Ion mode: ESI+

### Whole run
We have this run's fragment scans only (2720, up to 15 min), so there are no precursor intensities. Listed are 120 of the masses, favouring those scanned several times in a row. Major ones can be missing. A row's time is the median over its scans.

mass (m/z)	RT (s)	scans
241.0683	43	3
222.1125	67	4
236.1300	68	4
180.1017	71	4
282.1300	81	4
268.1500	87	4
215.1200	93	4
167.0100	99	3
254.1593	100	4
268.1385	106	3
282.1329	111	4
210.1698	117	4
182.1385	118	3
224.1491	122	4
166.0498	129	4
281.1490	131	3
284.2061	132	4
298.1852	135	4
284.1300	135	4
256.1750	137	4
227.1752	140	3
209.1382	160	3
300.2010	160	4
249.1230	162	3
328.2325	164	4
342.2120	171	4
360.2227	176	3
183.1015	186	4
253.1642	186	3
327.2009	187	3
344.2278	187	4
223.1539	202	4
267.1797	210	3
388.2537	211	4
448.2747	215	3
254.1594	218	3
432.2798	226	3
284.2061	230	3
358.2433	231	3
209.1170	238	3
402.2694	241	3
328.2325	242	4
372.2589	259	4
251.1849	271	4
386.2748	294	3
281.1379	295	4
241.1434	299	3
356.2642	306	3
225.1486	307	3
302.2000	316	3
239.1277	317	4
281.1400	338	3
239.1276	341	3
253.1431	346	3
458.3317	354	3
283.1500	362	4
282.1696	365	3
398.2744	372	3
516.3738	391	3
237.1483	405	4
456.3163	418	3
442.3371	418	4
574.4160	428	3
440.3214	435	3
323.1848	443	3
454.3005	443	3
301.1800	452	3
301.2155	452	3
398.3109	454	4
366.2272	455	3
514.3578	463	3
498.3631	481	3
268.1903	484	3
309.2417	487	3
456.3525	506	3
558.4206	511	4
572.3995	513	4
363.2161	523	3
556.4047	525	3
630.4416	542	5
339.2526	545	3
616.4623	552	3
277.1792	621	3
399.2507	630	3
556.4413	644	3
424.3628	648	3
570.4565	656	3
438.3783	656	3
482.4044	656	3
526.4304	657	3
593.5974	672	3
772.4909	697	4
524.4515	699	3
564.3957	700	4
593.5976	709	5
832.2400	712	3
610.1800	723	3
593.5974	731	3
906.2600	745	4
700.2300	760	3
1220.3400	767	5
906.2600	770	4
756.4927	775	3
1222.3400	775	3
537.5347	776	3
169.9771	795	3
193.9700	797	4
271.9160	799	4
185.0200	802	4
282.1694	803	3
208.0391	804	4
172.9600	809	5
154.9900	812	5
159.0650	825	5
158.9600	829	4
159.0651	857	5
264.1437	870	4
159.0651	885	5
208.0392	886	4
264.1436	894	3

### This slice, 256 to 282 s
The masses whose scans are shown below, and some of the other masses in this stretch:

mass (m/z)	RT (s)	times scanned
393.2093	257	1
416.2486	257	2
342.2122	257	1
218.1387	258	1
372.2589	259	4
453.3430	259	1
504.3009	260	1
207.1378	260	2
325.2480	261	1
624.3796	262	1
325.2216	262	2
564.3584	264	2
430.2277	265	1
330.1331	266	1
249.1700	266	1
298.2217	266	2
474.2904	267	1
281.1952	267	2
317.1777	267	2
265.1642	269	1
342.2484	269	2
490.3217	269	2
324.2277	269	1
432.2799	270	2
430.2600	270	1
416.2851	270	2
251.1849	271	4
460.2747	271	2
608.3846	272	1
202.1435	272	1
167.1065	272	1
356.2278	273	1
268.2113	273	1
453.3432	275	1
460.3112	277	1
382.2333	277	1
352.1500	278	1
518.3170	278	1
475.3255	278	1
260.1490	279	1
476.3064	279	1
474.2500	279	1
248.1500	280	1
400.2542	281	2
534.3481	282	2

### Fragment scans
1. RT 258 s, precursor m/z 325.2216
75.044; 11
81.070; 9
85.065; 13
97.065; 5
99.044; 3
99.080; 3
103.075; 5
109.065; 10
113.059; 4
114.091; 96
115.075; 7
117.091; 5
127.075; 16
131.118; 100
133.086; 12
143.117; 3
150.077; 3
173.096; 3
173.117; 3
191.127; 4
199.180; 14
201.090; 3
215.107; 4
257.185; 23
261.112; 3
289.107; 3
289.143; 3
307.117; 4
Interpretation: Tentative composition C15H33O7+. This scan alone may not settle the call. Some main peaks are unassigned, so the spectrum may be mixed.

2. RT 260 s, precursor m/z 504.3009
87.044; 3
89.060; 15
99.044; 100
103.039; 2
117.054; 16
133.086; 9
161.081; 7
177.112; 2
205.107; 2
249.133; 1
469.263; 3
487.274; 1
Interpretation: C21H46NO12+; most likely C21H42O12 as [M+NH4]+. No structure assigned. Confidence 0.94. Likely class: Carboxylic acids and derivatives.
Annotated peaks:
  161.081 = C7H13O4+
  117.054 = C5H9O3+
  99.044 = C5H7O2+
  89.060 = C4H9O2+
Ranked candidates for C21H42O12 [M+NH4]+:
  O=C(O)CCOCCOCCOCCOCCOCCOCCOCCOCCOCCO, p=26%
  O=C(CCOCCOCCOCCOCCOCCOCCOCCOCCO)OCCO (in silico), p=7%
  other, p=67%

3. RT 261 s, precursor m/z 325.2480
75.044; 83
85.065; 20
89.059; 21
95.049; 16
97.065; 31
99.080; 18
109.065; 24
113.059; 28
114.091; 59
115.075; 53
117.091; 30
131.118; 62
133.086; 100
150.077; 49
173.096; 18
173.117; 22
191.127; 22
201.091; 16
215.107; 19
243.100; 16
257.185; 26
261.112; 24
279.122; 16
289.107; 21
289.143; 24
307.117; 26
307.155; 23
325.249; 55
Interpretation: Tentative composition C18H33N2O3+. This scan alone may not settle the call. Confidence 0.79.
Annotated peaks:
  325.249 = C18H33N2O3+ precursor
  257.185 = C13H25N2O3+ loss of C5H8
  173.117 = C9H17O3+
  173.096 = C12H13O+
  131.118 = C6H15N2O+
  117.091 = C6H13O2+
  115.075 = C6H11O2+
  114.091 = C6H12NO+
  113.059 = C6H9O2+
  109.065 = C7H9O+
  99.080 = C6H11O+
  97.065 = C6H9O+
  95.049 = C6H7O+
  85.065 = C5H9O+
  75.044 = C3H7O2+

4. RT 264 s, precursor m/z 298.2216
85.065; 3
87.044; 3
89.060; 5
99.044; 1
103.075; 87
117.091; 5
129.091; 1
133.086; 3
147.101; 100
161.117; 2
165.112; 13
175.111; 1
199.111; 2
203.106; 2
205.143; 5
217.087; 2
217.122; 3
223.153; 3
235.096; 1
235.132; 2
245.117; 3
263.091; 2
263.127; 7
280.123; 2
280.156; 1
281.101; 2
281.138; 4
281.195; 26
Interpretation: C13H32NO6+; most likely C13H28O6 as [M+NH4]+. No structure assigned. Confidence 0.99. Likely class: Organooxygen compounds.
Annotated peaks:
  281.195 = C13H29O6+ loss of NH3
  205.143 = C10H21O4+
  165.112 = C7H17O4+
  147.101 = C7H15O3+
  117.091 = C6H13O2+
  103.075 = C5H11O2+
  89.060 = C4H9O2+

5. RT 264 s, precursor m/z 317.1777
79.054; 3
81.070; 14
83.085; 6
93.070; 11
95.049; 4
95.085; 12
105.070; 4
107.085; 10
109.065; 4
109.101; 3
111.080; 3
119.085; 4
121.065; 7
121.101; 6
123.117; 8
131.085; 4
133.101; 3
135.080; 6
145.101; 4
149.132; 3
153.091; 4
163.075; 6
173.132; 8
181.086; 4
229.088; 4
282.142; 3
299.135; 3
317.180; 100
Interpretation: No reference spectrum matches. Formula candidates: C16H29O4S+, score 0.55. If right, neutral C16H28O4S, [M+H]+. Assuming C16H29O4S+: peaks explained: 229.088 C11H17O3S+, 181.086 C10H13O3+, 173.132 C13H17+, 163.075 C10H11O2+, 153.091 C9H13O2+, 149.132 C11H17+, 135.080 C9H11O+, 131.085 C10H11+, 123.117 C9H15+, 121.065 C8H9O+, 119.085 C9H11+, 111.080 C7H11O+, 109.101 C8H13+, 109.065 C7H9O+, 107.085 C8H11+, 105.070 C8H9+, 95.085 C7H11+, 95.049 C6H7O+, 93.070 C7H9+, 83.085 C6H11+, 81.070 C6H9+, 79.054 C6H7+.

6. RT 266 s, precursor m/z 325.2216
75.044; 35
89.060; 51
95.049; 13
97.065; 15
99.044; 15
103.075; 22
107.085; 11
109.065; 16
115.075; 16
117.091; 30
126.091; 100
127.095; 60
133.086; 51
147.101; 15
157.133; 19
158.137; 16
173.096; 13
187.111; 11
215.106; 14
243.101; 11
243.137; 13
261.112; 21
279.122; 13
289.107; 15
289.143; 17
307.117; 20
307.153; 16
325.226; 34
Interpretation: C15H33O7+; most likely C15H32O7 as [M+H]+. No structure assigned.

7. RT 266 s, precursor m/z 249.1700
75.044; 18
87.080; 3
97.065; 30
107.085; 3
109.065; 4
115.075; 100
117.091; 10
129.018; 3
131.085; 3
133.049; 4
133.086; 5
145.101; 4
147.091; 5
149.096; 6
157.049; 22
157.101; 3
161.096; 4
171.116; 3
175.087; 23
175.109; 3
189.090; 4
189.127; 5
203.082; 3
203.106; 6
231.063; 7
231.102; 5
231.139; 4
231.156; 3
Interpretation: C12H25O5+; most likely C12H24O5 as [M+H]+. No structure assigned. Confidence 0.95.
Annotated peaks:
  161.096 = C11H13O+
  149.096 = C10H13O+
  133.049 = C5H9O4+
  117.091 = C6H13O2+
  115.075 = C6H11O2+
  109.065 = C7H9O+
  97.065 = C6H9O+
  75.044 = C3H7O2+

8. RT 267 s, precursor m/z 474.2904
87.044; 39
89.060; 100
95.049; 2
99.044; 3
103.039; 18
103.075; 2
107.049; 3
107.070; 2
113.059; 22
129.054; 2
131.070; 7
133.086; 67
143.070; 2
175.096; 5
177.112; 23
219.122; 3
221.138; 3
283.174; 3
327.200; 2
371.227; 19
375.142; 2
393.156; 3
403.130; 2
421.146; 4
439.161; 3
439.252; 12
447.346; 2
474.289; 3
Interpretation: C20H44NO11+; most likely C20H40O11 as [M+NH4]+. No structure assigned. Confidence 0.88.
Annotated peaks:
  474.289 = C20H44NO11+ precursor
  439.252 = C20H39O10+ loss of H2O + NH3
  371.227 = C16H35O9+
  177.112 = C8H17O4+
  175.096 = C8H15O4+
  131.070 = C6H11O3+
  113.059 = C6H9O2+
  103.039 = C4H7O3+
  89.060 = C4H9O2+
  87.044 = C4H7O2+
Ranked candidates for C20H40O11 [M+NH4]+:
  O=C(O)CCCOCCOCCOCCOCCOCCOCCOCCOCCO (in silico), p=7%
  COC(=O)CCOCCOCCOCCOCCOCCOCCOCCOCCO, p=6%
  other, p=87%

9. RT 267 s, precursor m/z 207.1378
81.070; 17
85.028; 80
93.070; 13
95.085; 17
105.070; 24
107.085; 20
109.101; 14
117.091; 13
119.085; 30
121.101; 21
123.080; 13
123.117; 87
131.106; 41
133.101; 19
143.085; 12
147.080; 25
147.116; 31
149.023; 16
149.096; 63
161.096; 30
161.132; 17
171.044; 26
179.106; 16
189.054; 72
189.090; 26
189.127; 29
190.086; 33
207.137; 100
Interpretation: Ion formula C13H19O2+; adduct and structure open. Confidence 0.99.
Annotated peaks:
  207.137 = C13H19O2+ precursor
  189.127 = C13H17O+ loss of H2O
  179.106 = C11H15O2+ loss of C2H4
  161.132 = C12H17+ loss of CH2O2
  161.096 = C11H13O+ loss of C2H6O
  149.096 = C10H13O+ loss of C3H6O
  147.116 = C11H15+ loss of C2H4O2
  147.080 = C10H11O+ loss of C3H8O
  143.085 = C11H11+
  131.106 = C7H15O2+ loss of C6H4
  123.117 = C9H15+ loss of C4H4O2
  123.080 = C8H11O+ loss of C5H8O
  119.085 = C9H11+ loss of C4H8O2
  117.091 = C6H13O2+ loss of C7H6
  109.101 = C8H13+ loss of C5H6O2
  107.085 = C8H11+
  105.070 = C8H9+
  95.085 = C7H11+
  93.070 = C7H9+
  85.028 = C4H5O2+
  81.070 = C6H9+
Ranked candidates for C13H18O2 [M+H]+:
  CC1=C(C(=O)C=CCO)C(C)(C)CC=C1, p=16%
  CC(=O)C=C(O)C1=C(C)C=CCC1(C)C, p=9%
  other, p=75%

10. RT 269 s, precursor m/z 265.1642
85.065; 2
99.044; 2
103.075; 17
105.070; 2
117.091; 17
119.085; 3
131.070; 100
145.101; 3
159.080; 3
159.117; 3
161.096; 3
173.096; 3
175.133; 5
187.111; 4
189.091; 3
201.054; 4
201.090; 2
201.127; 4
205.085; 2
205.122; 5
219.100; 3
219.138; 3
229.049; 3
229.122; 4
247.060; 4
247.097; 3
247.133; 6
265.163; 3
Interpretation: C12H25O6+; most likely C12H24O6 as [M+H]+. No structure assigned. Confidence 0.93.
Annotated peaks:
  265.163 = C12H25O6+ precursor
  175.133 = C9H19O3+ loss of C3H6O3
  131.070 = C6H11O3+
  117.091 = C6H13O2+
  103.075 = C5H11O2+
Ranked candidates for C12H24O6 [M+H]+:
  2-[2-(2-hydroxypropoxy)propoxy]propyl 2-hydroxypropanoate, CC(O)COC(C)COC(C)COC(=O)C(C)O, p=10%
  CC(O)COC(C)COC(C)COC(C)C(=O)O (in silico), p=5%
  other, p=85%

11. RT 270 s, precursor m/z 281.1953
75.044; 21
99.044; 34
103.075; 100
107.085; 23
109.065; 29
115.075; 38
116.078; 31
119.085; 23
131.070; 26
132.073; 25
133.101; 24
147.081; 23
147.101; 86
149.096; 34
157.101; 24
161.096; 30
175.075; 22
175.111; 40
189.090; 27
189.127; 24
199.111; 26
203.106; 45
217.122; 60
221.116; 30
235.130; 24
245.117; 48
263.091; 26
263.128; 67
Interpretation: Appears at about the same time as scan 4, and the two masses fit one molecule, C13H28O6, as [M+NH4]+ there and [M+H]+ here. That would make the ion C13H29O6+.
Annotated peaks:
  149.096 = C10H13O+
  147.101 = C7H15O3+
  147.081 = C10H11O+
  131.070 = C6H11O3+
  119.085 = C9H11+
  115.075 = C6H11O2+
  109.065 = C7H9O+
  107.085 = C8H11+
  103.075 = C5H11O2+
  99.044 = C5H7O2+
  75.044 = C3H7O2+

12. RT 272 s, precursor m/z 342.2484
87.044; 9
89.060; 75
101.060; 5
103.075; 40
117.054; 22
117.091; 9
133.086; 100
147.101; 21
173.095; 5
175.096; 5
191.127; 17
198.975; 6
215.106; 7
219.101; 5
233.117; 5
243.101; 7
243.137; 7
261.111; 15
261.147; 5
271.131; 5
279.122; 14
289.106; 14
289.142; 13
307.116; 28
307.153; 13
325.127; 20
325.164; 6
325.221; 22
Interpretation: C15H36NO7+; most likely C15H32O7 as [M+NH4]+. No structure assigned. Confidence 0.97. Likely class: Organooxygen compounds.
Annotated peaks:
  325.221 = C15H33O7+ loss of NH3
  175.096 = C8H15O4+
  173.095 = C12H13O+
  147.101 = C7H15O3+
  117.091 = C6H13O2+
  117.054 = C5H9O3+
  103.075 = C5H11O2+
  101.060 = C5H9O2+
  89.060 = C4H9O2+
  87.044 = C4H7O2+

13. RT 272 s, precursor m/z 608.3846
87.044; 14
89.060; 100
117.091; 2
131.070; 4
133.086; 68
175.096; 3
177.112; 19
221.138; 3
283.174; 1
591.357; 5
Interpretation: [M+NH4]+ of C26H54O14. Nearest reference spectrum HO-PEG13-OH, OCCOCCOCCOCCOCCOCCOCCOCCOCCOCCOCCOCCOCCO; the fit is partial, so an isomer is as likely.
Annotated peaks:
  221.138 = C10H21O5+
  177.112 = C8H17O4+
  117.091 = C6H13O2+
  89.060 = C4H9O2+
  87.044 = C4H7O2+

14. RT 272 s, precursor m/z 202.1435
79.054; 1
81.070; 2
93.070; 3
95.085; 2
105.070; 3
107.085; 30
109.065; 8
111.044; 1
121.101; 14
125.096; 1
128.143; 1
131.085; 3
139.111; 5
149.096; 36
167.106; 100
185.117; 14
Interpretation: C10H20NO3+; most likely C10H16O3 as [M+NH4]+. No structure assigned. Confidence 0.99. Likely class: Lactones.
Annotated peaks:
  185.117 = C10H17O3+ loss of NH3
  167.106 = C10H15O2+ loss of H2O + NH3
  149.096 = C10H13O+ loss of 2 H2O + NH3
  139.111 = C9H15O+ loss of CH5NO2
  109.065 = C7H9O+
  107.085 = C8H11+
Ranked candidates for C10H16O3 [M+NH4]+:
  CC(=O)CCCCC1CCC(=O)O1 (in silico), p=17%
  CC(=O)CCC1CC(=O)OC1(C)C, p=3%
  6,6-dimethyl-5-(2-oxopropyl)oxan-2-one, CC(=O)CC1CCC(=O)OC1(C)C, p=3%
  other, p=77%

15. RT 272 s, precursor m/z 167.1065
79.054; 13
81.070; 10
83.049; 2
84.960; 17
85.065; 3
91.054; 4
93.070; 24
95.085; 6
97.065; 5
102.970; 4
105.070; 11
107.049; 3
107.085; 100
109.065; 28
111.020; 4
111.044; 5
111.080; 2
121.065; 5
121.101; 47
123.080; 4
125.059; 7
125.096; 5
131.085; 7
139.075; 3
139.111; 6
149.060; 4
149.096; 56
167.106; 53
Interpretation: Comes out with scan 14, and together they fit one molecule, C10H16O3, as [M+NH4]+ there and [M+H-H2O]+ here. So this ion is probably C10H15O2+.
Annotated peaks:
  167.106 = C10H15O2+ precursor
  149.096 = C10H13O+ loss of H2O
  139.111 = C9H15O+ loss of CO
  131.085 = C10H11+ loss of 2 H2O
  125.096 = C8H13O+ loss of C2H2O
  125.059 = C7H9O2+ loss of C3H6
  123.080 = C8H11O+ loss of C2H4O
  121.065 = C8H9O+ loss of C2H6O
  111.044 = C6H7O2+ loss of C4H8
  109.065 = C7H9O+ loss of C3H6O
  107.085 = C8H11+ loss of C2H4O2
  105.070 = C8H9+ loss of C2H6O2
  97.065 = C6H9O+ loss of C4H6O
  95.085 = C7H11+ loss of C3H4O2
  93.070 = C7H9+ loss of C3H6O2
  91.054 = C7H7+ loss of C3H8O2
  81.070 = C6H9+ loss of C4H6O2
  79.054 = C6H7+ loss of C4H8O2

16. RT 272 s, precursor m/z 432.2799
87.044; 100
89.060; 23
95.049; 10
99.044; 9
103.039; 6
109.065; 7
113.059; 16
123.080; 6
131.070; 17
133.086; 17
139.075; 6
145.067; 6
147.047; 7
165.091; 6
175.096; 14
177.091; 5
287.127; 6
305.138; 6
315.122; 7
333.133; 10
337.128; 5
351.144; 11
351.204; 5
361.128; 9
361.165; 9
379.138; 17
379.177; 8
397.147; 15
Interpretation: Likely Nonaethylene glycol, OCCOCCOCCOCCOCCOCCOCCOCCOCCO or a close isomer (C18H38O10, [M+NH4]+). Confidence 0.76.
Annotated peaks:
  177.091 = C11H13O2+
  175.096 = C8H15O4+
  165.091 = C10H13O2+
  139.075 = C8H11O2+
  131.070 = C6H11O3+
  123.080 = C8H11O+
  113.059 = C6H9O2+
  109.065 = C7H9O+
  103.039 = C4H7O3+
  99.044 = C5H7O2+
  95.049 = C6H7O+
  89.060 = C4H9O2+
  87.044 = C4H7O2+
Ranked candidates for C18H38O10 [M+NH4]+:
  Nonaethylene glycol, OCCOCCOCCOCCOCCOCCOCCOCCOCCO, p=30%
  other, p=70%

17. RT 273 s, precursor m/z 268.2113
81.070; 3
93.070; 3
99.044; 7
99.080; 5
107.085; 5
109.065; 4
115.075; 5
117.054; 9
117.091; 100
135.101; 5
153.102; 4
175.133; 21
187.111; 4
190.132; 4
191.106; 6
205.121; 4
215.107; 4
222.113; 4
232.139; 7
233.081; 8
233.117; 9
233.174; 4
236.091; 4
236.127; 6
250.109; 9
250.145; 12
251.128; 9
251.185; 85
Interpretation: C12H30NO5+; most likely C12H26O5 as [M+NH4]+. No structure assigned. Confidence 0.93. Likely class: Organooxygen compounds.
Annotated peaks:
  251.185 = C12H27O5+ loss of NH3
  175.133 = C9H19O3+
  135.101 = C6H15O3+
  117.091 = C6H13O2+
  117.054 = C5H9O3+
  115.075 = C6H11O2+
  107.085 = C8H11+
  99.080 = C6H11O+
  99.044 = C5H7O2+
Ranked candidates for C12H26O5 [M+NH4]+:
  3-[3-[3-(3-hydroxypropoxy)propoxy]propoxy]propan-1-ol, OCCCOCCCOCCCOCCCO, p=22%
  CC(O)COCC(C)OC(C)COCC(C)O, p=10%
  CC(O)COC(C)COCC(C)OCC(C)O, p=3%
  other, p=65%

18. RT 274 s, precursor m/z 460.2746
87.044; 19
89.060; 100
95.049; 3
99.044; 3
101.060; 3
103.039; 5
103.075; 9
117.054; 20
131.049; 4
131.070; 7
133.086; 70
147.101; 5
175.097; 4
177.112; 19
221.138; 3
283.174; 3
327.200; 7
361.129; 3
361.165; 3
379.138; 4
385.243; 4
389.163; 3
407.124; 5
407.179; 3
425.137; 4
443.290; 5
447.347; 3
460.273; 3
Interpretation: C19H42NO11+; most likely C19H38O11 as [M+NH4]+. No structure assigned. Confidence 0.77.
Annotated peaks:
  460.273 = C19H42NO11+ precursor
  327.200 = C14H31O8+
  177.112 = C8H17O4+
  147.101 = C7H15O3+
  131.070 = C6H11O3+
  131.049 = C9H7O+
  117.054 = C5H9O3+
  103.075 = C5H11O2+
  103.039 = C4H7O3+
  89.060 = C4H9O2+
  87.044 = C4H7O2+
Ranked candidates for C19H38O11 [M+NH4]+:
  O=C(O)CCOCCOCCOCCOCCOCCOCCOCCOCCO, p=48%
  COC(=O)COCCOCCOCCOCCOCCOCCOCCOCCO, p=13%
  other, p=39%

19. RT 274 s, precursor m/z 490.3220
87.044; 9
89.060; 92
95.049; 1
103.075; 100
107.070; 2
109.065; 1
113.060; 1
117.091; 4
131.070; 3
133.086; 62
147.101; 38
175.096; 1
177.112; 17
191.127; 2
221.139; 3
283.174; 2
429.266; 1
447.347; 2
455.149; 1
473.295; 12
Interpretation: Likely COCCOCCOCCOCCOCCOCCOCCOCCOCCOCCO (C21H44O11, [M+NH4]+). Confidence 0.75. Likely class: Organooxygen compounds.
Annotated peaks:
  473.295 = C21H45O11+ loss of NH3
  177.112 = C8H17O4+
  147.101 = C7H15O3+ from *CCOCCOCCOC
  103.075 = C5H11O2+ from *CCOCCOC
  89.060 = C4H9O2+
  87.044 = C4H7O2+
Ranked candidates for C21H44O11 [M+NH4]+:
  COCCOCCOCCOCCOCCOCCOCCOCCOCCOCCO, p=75%
  other, p=25%

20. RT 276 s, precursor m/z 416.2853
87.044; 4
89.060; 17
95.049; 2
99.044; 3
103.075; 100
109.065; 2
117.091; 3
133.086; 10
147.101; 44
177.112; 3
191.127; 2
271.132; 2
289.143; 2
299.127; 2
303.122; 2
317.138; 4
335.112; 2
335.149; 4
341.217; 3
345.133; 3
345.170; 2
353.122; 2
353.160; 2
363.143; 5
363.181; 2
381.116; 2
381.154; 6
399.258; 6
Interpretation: Tentatively COCCOCCOCCOCCOCCOCCOCCOCCOC or a related isomer (C18H38O9, [M+NH4]+). Confidence 0.51. Likely class: Organooxygen compounds.
Annotated peaks:
  399.258 = C18H39O9+ loss of NH3
  147.101 = C7H15O3+
  103.075 = C5H11O2+
  89.060 = C4H9O2+
Ranked candidates for C18H38O9 [M+NH4]+:
  COCCOCCOCCOCCOCCOCCOCCOCCOC, p=27%
  other, p=73%

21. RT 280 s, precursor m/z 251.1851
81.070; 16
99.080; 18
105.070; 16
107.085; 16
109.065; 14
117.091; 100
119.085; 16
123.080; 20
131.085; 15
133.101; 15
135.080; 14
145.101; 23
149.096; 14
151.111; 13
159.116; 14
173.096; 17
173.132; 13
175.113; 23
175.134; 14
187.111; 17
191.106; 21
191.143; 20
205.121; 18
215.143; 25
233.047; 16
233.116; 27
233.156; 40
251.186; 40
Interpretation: Comes out with scan 17, and together they fit one molecule, C12H26O5, as [M+NH4]+ there and [M+H]+ here. From this scan alone: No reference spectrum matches. No confident formula. Low-mass fragments fit 117.091 C6H13O2+.

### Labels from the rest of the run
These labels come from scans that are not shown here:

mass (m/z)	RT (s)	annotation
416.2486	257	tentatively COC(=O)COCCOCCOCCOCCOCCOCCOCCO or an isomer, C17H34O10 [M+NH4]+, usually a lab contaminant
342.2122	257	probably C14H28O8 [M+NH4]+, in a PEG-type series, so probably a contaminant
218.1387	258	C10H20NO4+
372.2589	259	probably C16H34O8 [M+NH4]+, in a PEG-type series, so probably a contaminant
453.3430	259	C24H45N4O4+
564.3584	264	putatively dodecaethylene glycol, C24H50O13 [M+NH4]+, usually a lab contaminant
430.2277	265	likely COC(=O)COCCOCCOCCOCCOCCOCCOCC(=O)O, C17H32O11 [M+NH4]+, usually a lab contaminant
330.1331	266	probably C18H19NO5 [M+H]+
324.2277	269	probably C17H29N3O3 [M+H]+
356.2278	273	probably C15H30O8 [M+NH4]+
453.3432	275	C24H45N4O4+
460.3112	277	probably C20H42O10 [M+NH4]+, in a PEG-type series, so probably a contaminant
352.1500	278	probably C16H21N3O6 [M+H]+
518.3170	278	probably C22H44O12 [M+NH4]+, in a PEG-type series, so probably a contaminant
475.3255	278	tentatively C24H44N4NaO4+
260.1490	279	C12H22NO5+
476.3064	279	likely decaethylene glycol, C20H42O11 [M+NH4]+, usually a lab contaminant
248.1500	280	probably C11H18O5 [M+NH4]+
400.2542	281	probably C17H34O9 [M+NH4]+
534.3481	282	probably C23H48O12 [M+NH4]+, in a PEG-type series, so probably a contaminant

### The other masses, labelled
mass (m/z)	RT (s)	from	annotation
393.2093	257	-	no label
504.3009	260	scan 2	probably C21H42O12 [M+NH4]+
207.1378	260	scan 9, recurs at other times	C13H19O2+ (perhaps background, or a peak's tail)
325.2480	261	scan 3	tentatively C18H33N2O3+
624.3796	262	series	probably an ethoxylated polymer, in a series 44.026 Da apart in neutral mass
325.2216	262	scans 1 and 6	probably C15H32O7 [M+H]+
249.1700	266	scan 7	probably C12H24O5 [M+H]+
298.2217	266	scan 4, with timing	probably [M+NH4]+ of the molecule that gives 281.1952 (C13H28O6)
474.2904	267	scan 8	probably C20H40O11 [M+NH4]+, in a PEG-type series, so probably a contaminant
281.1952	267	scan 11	probably C13H28O6 [M+H]+
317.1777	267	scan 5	no label
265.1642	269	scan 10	probably C12H24O6 [M+H]+
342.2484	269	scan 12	probably C15H32O7 [M+NH4]+, in a PEG-type series, so probably a contaminant
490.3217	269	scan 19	likely COCCOCCOCCOCCOCCOCCOCCOCCOCCOCCO, C21H44O11 [M+NH4]+, usually a lab contaminant
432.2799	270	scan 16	likely Nonaethylene glycol or an isomer, C18H38O10 [M+NH4]+, usually a lab contaminant
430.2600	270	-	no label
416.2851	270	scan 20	tentatively COCCOCCOCCOCCOCCOCCOCCOCCOC or an isomer, C18H38O9 [M+NH4]+, usually a lab contaminant
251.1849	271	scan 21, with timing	probably [M+H]+ of the molecule that gives 268.2113 (C12H26O5)
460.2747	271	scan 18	probably C19H38O11 [M+NH4]+
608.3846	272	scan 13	tentatively HO-PEG13-OH or an isomer, C26H54O14 [M+NH4]+, usually a lab contaminant
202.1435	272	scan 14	probably C10H16O3 [M+NH4]+
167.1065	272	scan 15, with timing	probably [M+H-H2O]+ of the molecule that gives 202.1435 (C10H16O3)
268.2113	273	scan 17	probably C12H26O5 [M+NH4]+
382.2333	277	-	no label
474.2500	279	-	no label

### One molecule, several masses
- At 267 s, 2 masses probably come from one molecule, C13H28O6: 281.1952 [M+H]+ and 298.2217 [M+NH4]+.
- At 272 s, 2 masses probably come from one molecule, C10H16O3: 202.1435 [M+NH4]+ and 167.1065 [M+H-H2O]+.
- At 273 s, 2 masses probably come from one molecule, C12H26O5: 268.2113 [M+NH4]+ and 251.1849 [M+H]+.